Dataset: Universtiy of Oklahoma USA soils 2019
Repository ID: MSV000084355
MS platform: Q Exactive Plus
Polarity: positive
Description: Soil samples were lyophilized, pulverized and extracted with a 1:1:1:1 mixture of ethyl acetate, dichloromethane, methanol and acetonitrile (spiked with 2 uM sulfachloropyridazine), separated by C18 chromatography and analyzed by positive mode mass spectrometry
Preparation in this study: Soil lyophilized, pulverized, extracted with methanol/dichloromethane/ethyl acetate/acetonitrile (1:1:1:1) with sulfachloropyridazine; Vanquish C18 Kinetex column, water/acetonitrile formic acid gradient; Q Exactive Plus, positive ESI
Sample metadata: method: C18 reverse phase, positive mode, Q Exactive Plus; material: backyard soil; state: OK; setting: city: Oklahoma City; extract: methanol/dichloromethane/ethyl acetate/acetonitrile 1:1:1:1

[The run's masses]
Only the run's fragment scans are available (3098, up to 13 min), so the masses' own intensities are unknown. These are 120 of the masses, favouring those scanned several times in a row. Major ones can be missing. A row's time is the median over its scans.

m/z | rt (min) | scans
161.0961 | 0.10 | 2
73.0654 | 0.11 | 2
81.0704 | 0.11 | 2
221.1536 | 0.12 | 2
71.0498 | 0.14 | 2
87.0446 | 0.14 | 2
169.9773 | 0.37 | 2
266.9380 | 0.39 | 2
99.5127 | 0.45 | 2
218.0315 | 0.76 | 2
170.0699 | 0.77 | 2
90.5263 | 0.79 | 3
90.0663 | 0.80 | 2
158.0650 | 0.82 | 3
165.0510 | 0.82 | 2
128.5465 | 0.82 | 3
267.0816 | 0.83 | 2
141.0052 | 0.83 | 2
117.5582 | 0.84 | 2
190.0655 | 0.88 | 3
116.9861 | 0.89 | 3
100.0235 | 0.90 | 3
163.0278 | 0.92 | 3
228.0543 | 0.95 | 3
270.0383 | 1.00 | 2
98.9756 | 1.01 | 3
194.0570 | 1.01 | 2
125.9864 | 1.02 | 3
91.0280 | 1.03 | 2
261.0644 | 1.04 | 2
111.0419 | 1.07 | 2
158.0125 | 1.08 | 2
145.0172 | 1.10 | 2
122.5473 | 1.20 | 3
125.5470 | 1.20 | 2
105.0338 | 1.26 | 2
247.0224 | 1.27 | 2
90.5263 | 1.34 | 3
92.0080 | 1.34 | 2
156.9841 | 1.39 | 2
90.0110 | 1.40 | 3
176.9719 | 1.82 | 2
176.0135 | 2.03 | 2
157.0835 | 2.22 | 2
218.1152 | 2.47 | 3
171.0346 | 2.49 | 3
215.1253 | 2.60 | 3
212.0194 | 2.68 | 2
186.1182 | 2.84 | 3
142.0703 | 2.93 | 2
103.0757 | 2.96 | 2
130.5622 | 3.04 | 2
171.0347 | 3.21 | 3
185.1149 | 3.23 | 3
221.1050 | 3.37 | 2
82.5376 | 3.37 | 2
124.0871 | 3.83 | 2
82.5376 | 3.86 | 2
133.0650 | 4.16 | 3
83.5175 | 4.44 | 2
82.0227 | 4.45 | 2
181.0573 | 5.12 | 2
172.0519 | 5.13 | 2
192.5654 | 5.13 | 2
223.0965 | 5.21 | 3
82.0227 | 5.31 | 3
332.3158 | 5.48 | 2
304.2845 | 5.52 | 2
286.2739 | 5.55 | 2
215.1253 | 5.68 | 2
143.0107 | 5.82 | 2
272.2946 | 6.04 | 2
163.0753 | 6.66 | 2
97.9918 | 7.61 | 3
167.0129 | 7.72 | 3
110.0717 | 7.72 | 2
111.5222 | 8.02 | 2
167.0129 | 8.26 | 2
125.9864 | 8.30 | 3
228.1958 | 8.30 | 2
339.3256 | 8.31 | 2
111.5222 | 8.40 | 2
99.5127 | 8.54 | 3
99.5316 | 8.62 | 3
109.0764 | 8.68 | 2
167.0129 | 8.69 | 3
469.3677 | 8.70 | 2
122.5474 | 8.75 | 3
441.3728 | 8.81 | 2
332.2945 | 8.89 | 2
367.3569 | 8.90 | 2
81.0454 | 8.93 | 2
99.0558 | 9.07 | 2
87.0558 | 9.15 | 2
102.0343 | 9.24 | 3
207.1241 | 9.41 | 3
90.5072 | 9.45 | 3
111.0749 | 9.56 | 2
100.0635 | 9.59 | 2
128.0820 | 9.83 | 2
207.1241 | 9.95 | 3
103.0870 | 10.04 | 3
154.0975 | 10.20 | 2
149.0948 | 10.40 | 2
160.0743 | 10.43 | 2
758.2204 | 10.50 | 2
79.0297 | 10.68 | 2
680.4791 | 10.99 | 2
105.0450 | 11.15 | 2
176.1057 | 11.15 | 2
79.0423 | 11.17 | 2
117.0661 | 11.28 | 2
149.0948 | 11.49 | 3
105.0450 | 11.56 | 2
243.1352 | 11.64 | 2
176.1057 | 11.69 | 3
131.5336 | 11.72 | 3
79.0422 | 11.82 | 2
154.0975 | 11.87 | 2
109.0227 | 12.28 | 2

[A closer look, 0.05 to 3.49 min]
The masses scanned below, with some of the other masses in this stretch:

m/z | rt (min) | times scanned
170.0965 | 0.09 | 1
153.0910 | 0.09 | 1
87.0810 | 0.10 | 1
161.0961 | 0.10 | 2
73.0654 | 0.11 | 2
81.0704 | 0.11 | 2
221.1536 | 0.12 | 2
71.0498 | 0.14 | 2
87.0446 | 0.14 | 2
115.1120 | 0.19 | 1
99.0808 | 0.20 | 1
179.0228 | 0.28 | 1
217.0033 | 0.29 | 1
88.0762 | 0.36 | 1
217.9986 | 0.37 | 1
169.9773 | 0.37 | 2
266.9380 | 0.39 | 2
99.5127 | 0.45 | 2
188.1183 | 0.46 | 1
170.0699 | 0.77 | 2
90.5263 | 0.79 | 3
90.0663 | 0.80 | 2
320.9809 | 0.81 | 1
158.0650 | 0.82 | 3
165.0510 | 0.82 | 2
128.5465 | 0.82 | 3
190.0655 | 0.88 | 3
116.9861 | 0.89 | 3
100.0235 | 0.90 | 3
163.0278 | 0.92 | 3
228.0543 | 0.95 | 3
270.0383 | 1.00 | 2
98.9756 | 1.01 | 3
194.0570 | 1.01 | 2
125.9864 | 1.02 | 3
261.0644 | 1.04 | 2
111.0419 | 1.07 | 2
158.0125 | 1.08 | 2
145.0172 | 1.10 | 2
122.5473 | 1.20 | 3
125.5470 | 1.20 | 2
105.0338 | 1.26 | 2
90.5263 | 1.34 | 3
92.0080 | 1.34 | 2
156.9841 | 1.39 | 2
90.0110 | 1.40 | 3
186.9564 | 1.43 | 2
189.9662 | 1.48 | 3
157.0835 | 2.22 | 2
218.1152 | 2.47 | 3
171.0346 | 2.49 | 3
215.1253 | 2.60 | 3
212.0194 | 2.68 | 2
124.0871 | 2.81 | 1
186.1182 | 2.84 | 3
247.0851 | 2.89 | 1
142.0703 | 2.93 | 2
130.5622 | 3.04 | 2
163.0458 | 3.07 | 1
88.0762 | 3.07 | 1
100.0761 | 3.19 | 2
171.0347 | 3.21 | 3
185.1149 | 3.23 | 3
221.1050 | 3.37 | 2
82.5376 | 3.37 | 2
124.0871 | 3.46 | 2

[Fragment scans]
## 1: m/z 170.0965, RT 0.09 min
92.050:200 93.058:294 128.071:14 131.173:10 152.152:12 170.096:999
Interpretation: Ion formula C12H12N+; adduct and structure open. Confidence 1.00.
Fragment ions: 92.050 C6H6N+ (C6H6 lost); 93.058 C6H7N+•; 170.096 C12H12N+ (precursor)

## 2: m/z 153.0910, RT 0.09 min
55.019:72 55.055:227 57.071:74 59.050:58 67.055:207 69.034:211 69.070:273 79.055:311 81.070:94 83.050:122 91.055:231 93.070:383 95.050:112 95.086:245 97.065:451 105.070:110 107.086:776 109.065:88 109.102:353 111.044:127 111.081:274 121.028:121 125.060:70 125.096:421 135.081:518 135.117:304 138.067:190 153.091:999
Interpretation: Ion formula C9H13O2+; adduct and structure open. Confidence 1.00.
Fragment ions: 55.019 C3H3O+ (C6H10O lost); 55.055 C4H7+ (C5H6O2 lost); 57.071 C4H9+ (C5H4O2 lost); 59.050 C3H7O+ (C6H6O lost); 67.055 C5H7+ (C4H6O2 lost); 69.034 C4H5O+ (C5H8O lost); 69.070 C5H9+ (C4H4O2 lost); 79.055 C6H7+ (C3H6O2 lost); 81.070 C6H9+ (C3H4O2 lost); 83.050 C5H7O+ (C4H6O lost); 91.055 C7H7+ (C2H6O2 lost); 93.070 C7H9+ (C2H4O2 lost); 95.050 C6H7O+ (C3H6O lost); 95.086 C7H11+ (C2H2O2 lost); 97.065 C6H9O+ (C3H4O lost); 105.070 C8H9+ (CH4O2 lost); 107.086 C8H11+ (CH2O2 lost); 109.065 C7H9O+ (C2H4O lost); 109.102 C8H13+ (CO2 lost); 111.044 C6H7O2+ (C3H6 lost); 111.081 C7H11O+ (C2H2O lost); 125.060 C7H9O2+ (C2H4 lost); 125.096 C8H13O+ (CO lost); 135.081 C9H11O+ (H2O lost); 138.067 C8H10O2+•; 153.091 C9H13O2+ (precursor)

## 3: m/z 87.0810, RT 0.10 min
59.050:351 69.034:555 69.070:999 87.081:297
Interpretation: Likely formula C5H10O ([M+H]+, ion C5H11O+). Confidence 0.94.
Fragment ions: 59.050 C3H7O+ (C2H4 lost); 69.070 C5H9+ (H2O lost); 87.081 C5H11O+ (precursor)
Chance of each structure for C5H10O [M+H]+: 2-methyl-3-buten-2-ol, C=CC(C)(C)O 36%; Cyclopentanol, OC1CCCC1 8%; 2-Pentanone, CCCC(C)=O 3%; Isovaleraldehyde, CC(C)CC=O 3%; 2-methylbutanal, CCC(C)C=O 3%; none of these 47%

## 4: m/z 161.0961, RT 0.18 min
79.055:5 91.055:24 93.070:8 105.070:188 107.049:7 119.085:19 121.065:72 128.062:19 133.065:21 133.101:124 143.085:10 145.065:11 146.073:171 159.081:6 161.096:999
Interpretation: Ion formula C11H13O+; adduct and structure open. Confidence 1.00.
Fragment ions: 91.055 C7H7+ (C4H6O lost); 93.070 C7H9+ (C4H4O lost); 105.070 C8H9+ (C3H4O lost); 119.085 C9H11+ (C2H2O lost); 121.065 C8H9O+ (C3H4 lost); 128.062 C10H8+•; 133.065 C9H9O+ (C2H4 lost); 133.101 C10H13+ (CO lost); 143.085 C11H11+ (H2O lost); 145.065 C10H9O+ (CH4 lost); 146.073 C10H10O+•; 161.096 C11H13O+ (precursor)

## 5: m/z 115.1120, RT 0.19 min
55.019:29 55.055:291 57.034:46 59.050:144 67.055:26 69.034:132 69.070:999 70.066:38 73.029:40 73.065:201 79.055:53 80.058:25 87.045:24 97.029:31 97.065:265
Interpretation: Likely formula C7H14O ([M+H]+, ion C7H15O+). Confidence 0.94. Likely class: Organooxygen compounds.
Fragment ions: 55.055 C4H7+ (C3H8O lost); 57.034 C3H5O+ (C4H10 lost); 59.050 C3H7O+ (C4H8 lost); 69.070 C5H9+ (C2H6O lost); 73.065 C4H9O+ (C3H6 lost)

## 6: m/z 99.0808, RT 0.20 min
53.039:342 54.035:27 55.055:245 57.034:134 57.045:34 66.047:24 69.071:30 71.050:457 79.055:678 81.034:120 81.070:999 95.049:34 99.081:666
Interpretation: Likely formula C6H10O ([M+H]+, ion C6H11O+). Confidence 0.97.
Fragment ions: 53.039 C4H5+ (C2H6O lost); 55.055 C4H7+ (C2H4O lost); 57.034 C3H5O+ (C3H6 lost); 71.050 C4H7O+ (C2H4 lost); 81.070 C6H9+ (H2O lost); 99.081 C6H11O+ (precursor)
Chance of each structure for C6H10O [M+H]+: hexenal, CCCC=CC=O 32%; Cyclohexanone, O=C1CCCCC1 13%; 4-hexen-3-one, CC=CC(=O)CC 4%; none of these 51%

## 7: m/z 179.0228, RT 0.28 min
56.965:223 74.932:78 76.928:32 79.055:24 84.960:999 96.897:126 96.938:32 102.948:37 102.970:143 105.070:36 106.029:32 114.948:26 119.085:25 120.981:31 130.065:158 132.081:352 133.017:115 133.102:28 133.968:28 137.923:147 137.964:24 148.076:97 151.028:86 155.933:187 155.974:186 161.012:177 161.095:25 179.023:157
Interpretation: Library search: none. No formula scored well. Losses from the precursor: H2O to 161.012, CH2O2 to 133.017.

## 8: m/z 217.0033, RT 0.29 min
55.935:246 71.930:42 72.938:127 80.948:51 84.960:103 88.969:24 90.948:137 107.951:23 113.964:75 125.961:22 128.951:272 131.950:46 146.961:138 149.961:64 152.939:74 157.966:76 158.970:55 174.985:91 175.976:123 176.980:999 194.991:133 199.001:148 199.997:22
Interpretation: Reads as inorganic or metal-containing ion. Confidence 0.65.

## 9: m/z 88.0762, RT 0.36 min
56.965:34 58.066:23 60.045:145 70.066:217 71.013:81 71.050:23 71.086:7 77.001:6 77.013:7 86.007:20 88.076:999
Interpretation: Likely formula C4H9NO ([M+H]+, ion C4H10NO+). Confidence 0.91.
Fragment ions: 58.066 C3H8N+ (CH2O lost); 60.045 C2H6NO+ (C2H4 lost); 70.066 C4H8N+ (H2O lost); 71.050 C4H7O+ (NH3 lost); 88.076 C4H10NO+ (precursor)
Chance of each structure for C4H9NO [M+H]+: N-ethylacetamide, CCNC(C)=O 43%; 3-methylazetidin-2-ol, CC1CNC1O 6%; 1-methylazetidin-2-ol, CN1CCC1O 6%; 2-methylazetidin-2-ol, CC1(O)CCN1 4%; none of these 41%

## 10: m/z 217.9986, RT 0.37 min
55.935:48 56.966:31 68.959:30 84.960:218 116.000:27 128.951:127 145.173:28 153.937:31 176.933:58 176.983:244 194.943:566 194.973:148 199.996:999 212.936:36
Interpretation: Reads as inorganic or metal-containing ion. Confidence 0.80.

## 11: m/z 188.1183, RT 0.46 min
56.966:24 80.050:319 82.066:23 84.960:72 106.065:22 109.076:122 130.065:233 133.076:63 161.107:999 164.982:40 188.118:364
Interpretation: Tentatively 1-methyl-5-pyridin-3-ylpyrrolidine-2-carbonitrile, CN1C(C#N)CCC1c1cccnc1 (C11H13N3, [M+H]+). Confidence 0.63.
Fragment ions: 80.050 C5H6N+; 109.076 C6H9N2+ (C5H5N lost); 130.065 C9H8N+ (C2H6N2 lost); 133.076 C8H9N2+ (C3H5N lost); 161.107 C10H13N2+ (HCN lost); 188.118 C11H14N3+ (precursor)
Chance of each structure for C11H13N3 [M+H]+: 1-methyl-5-pyridin-3-ylpyrrolidine-2-carbonitrile, CN1C(C#N)CCC1c1cccnc1 63%; 2-[(2S)-2-pyridin-3-ylpyrrolidin-1-yl]acetonitrile, N#CCN1CCCC1c1cccnc1 18%; none of these 19%

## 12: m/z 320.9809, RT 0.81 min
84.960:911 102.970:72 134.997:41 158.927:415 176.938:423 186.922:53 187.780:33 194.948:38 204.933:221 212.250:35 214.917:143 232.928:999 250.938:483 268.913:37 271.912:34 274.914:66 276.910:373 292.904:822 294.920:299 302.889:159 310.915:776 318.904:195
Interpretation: Reads as inorganic or metal-containing ion. Confidence 0.80.

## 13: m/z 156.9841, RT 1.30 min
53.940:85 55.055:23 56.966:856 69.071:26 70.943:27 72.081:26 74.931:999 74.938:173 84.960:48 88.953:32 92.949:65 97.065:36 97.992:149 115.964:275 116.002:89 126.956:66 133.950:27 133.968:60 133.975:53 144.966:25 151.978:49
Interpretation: Reads as inorganic or metal-containing ion. Confidence 0.80.

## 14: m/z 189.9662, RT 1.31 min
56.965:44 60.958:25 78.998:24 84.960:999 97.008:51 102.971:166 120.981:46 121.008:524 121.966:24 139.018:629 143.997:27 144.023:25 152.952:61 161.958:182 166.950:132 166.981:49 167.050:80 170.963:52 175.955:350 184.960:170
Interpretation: Reads as inorganic or metal-containing ion. Confidence 0.80.

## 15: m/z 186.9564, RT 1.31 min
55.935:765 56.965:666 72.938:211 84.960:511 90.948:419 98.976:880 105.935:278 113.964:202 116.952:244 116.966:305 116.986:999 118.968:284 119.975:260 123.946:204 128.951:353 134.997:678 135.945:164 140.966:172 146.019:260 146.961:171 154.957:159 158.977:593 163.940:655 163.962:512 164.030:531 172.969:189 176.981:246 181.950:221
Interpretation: Reads as inorganic or metal-containing ion. Confidence 0.80.

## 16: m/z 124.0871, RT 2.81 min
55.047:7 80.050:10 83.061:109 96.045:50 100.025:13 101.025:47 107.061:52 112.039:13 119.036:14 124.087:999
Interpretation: Ion formula C6H10N3+; adduct and structure open. Confidence 1.00. Likely class: Diazines.
Fragment ions: 80.050 C5H6N+ (CH4N2 lost); 83.061 C4H7N2+ (C2H3N lost); 107.061 C6H7N2+ (NH3 lost); 124.087 C6H10N3+ (precursor)

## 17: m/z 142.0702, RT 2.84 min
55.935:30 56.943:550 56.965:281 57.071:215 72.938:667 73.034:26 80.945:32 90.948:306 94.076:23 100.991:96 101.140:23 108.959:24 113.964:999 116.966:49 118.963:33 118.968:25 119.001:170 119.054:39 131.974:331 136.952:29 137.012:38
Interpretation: Reads as inorganic or metal-containing ion. Confidence 0.80.

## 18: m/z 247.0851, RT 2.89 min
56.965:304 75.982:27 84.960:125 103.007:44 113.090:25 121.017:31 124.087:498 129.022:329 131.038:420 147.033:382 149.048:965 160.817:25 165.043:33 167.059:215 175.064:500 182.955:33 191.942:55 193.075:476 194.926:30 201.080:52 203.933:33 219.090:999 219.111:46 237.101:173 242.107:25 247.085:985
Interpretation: Probably not a sample metabolite as such: calcium adduct ion, CaC9H19O5+. Confidence 0.96.

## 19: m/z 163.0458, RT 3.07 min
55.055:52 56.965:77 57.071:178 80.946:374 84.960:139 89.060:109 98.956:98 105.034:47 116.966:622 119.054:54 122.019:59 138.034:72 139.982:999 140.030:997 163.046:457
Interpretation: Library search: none. No formula scored well.

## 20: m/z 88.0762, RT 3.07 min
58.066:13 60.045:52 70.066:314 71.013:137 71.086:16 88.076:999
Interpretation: Likely formula C4H9NO ([M+H]+, ion C4H10NO+). Confidence 0.97.
Fragment ions: 60.045 C2H6NO+ (C2H4 lost); 70.066 C4H8N+ (H2O lost); 88.076 C4H10NO+ (precursor)
Chance of each structure for C4H9NO [M+H]+: 2-(1-Aziridinyl)ethanol, OCCN1CC1 32%; pyrrolidin-3-ol, OC1CCNC1 6%; 3-aminobutan-2-one, CC(=O)C(C)N 5%; none of these 57%

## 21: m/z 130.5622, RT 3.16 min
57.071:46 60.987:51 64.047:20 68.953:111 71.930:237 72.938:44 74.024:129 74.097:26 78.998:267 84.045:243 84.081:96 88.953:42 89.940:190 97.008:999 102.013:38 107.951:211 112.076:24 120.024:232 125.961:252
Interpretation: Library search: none. No formula scored well.

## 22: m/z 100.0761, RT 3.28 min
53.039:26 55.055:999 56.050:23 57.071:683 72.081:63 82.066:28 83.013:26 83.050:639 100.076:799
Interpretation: Ion formula C5H10NO+; adduct and structure open. Confidence 1.00.
Fragment ions: 55.055 C4H7+ (CH3NO lost); 57.071 C4H9+ (HNCO lost); 72.081 C4H10N+ (CO lost); 83.050 C5H7O+ (NH3 lost); 100.076 C5H10NO+ (precursor)

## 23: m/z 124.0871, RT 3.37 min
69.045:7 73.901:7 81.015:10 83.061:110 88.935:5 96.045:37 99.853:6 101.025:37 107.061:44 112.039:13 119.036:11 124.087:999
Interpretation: Ion formula C6H10N3+; adduct and structure open. Confidence 1.00.
Fragment ions: 69.045 C3H5N2+ (C3H5N lost); 83.061 C4H7N2+ (C2H3N lost); 107.061 C6H7N2+ (NH3 lost); 124.087 C6H10N3+ (precursor)

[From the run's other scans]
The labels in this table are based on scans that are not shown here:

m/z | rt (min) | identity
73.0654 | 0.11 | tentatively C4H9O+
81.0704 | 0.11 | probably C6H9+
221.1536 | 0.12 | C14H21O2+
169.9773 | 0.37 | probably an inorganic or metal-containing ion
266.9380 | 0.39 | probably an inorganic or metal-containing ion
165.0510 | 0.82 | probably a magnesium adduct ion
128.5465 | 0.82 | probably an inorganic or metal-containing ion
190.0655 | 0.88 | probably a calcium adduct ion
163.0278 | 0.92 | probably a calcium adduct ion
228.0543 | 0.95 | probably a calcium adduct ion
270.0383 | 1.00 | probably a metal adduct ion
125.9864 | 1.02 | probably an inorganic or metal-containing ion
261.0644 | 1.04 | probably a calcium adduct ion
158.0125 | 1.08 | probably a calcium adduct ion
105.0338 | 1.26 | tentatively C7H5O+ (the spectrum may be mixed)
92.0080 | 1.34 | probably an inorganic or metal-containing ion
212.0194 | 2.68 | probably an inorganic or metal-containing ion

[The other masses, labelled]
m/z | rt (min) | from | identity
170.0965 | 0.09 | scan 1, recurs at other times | C12H12N+ (perhaps background, or a peak's tail)
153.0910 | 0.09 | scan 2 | C9H13O2+
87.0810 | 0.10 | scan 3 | probably C5H10O [M+H]+
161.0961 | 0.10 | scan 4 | C11H13O+
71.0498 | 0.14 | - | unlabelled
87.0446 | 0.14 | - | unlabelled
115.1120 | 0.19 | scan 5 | probably C7H14O [M+H]+
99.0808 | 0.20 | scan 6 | probably C6H10O [M+H]+
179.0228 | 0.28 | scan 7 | unlabelled
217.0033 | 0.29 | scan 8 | probably an inorganic or metal-containing ion
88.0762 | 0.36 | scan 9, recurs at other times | probably C4H9NO [M+H]+ (perhaps background, or a peak's tail)
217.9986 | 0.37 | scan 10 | probably an inorganic or metal-containing ion
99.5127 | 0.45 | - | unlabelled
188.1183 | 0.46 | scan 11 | tentatively 1-methyl-5-pyridin-3-ylpyrrolidine-2-carbonitrile, C11H13N3 [M+H]+
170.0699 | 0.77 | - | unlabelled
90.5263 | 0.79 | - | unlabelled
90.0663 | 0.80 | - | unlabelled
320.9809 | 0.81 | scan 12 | probably an inorganic or metal-containing ion
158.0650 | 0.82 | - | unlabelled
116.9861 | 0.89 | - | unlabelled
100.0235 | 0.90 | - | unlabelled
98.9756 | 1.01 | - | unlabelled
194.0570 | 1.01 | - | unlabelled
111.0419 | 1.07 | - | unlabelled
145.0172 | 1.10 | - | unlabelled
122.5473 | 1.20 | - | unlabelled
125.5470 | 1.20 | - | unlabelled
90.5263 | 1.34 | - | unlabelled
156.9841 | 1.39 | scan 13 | probably an inorganic or metal-containing ion
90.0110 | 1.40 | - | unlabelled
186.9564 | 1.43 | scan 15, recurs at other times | probably an inorganic or metal-containing ion (perhaps background, or a peak's tail)
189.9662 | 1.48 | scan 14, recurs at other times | probably an inorganic or metal-containing ion (perhaps background, or a peak's tail)
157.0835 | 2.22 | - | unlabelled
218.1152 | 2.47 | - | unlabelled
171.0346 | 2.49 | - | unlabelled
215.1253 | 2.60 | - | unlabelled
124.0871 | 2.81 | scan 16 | C6H10N3+
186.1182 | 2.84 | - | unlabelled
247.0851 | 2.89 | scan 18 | probably a calcium adduct ion
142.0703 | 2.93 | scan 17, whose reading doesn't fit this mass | unlabelled
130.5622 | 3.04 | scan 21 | unlabelled
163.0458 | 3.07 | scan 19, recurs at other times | unlabelled (perhaps background, or a peak's tail)
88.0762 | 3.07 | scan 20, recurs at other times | probably C4H9NO [M+H]+ (perhaps background, or a peak's tail)
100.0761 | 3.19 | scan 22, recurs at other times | C5H10NO+ (perhaps background, or a peak's tail)
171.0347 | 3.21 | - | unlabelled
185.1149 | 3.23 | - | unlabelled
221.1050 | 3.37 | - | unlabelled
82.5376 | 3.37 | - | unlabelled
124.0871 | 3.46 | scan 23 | C6H10N3+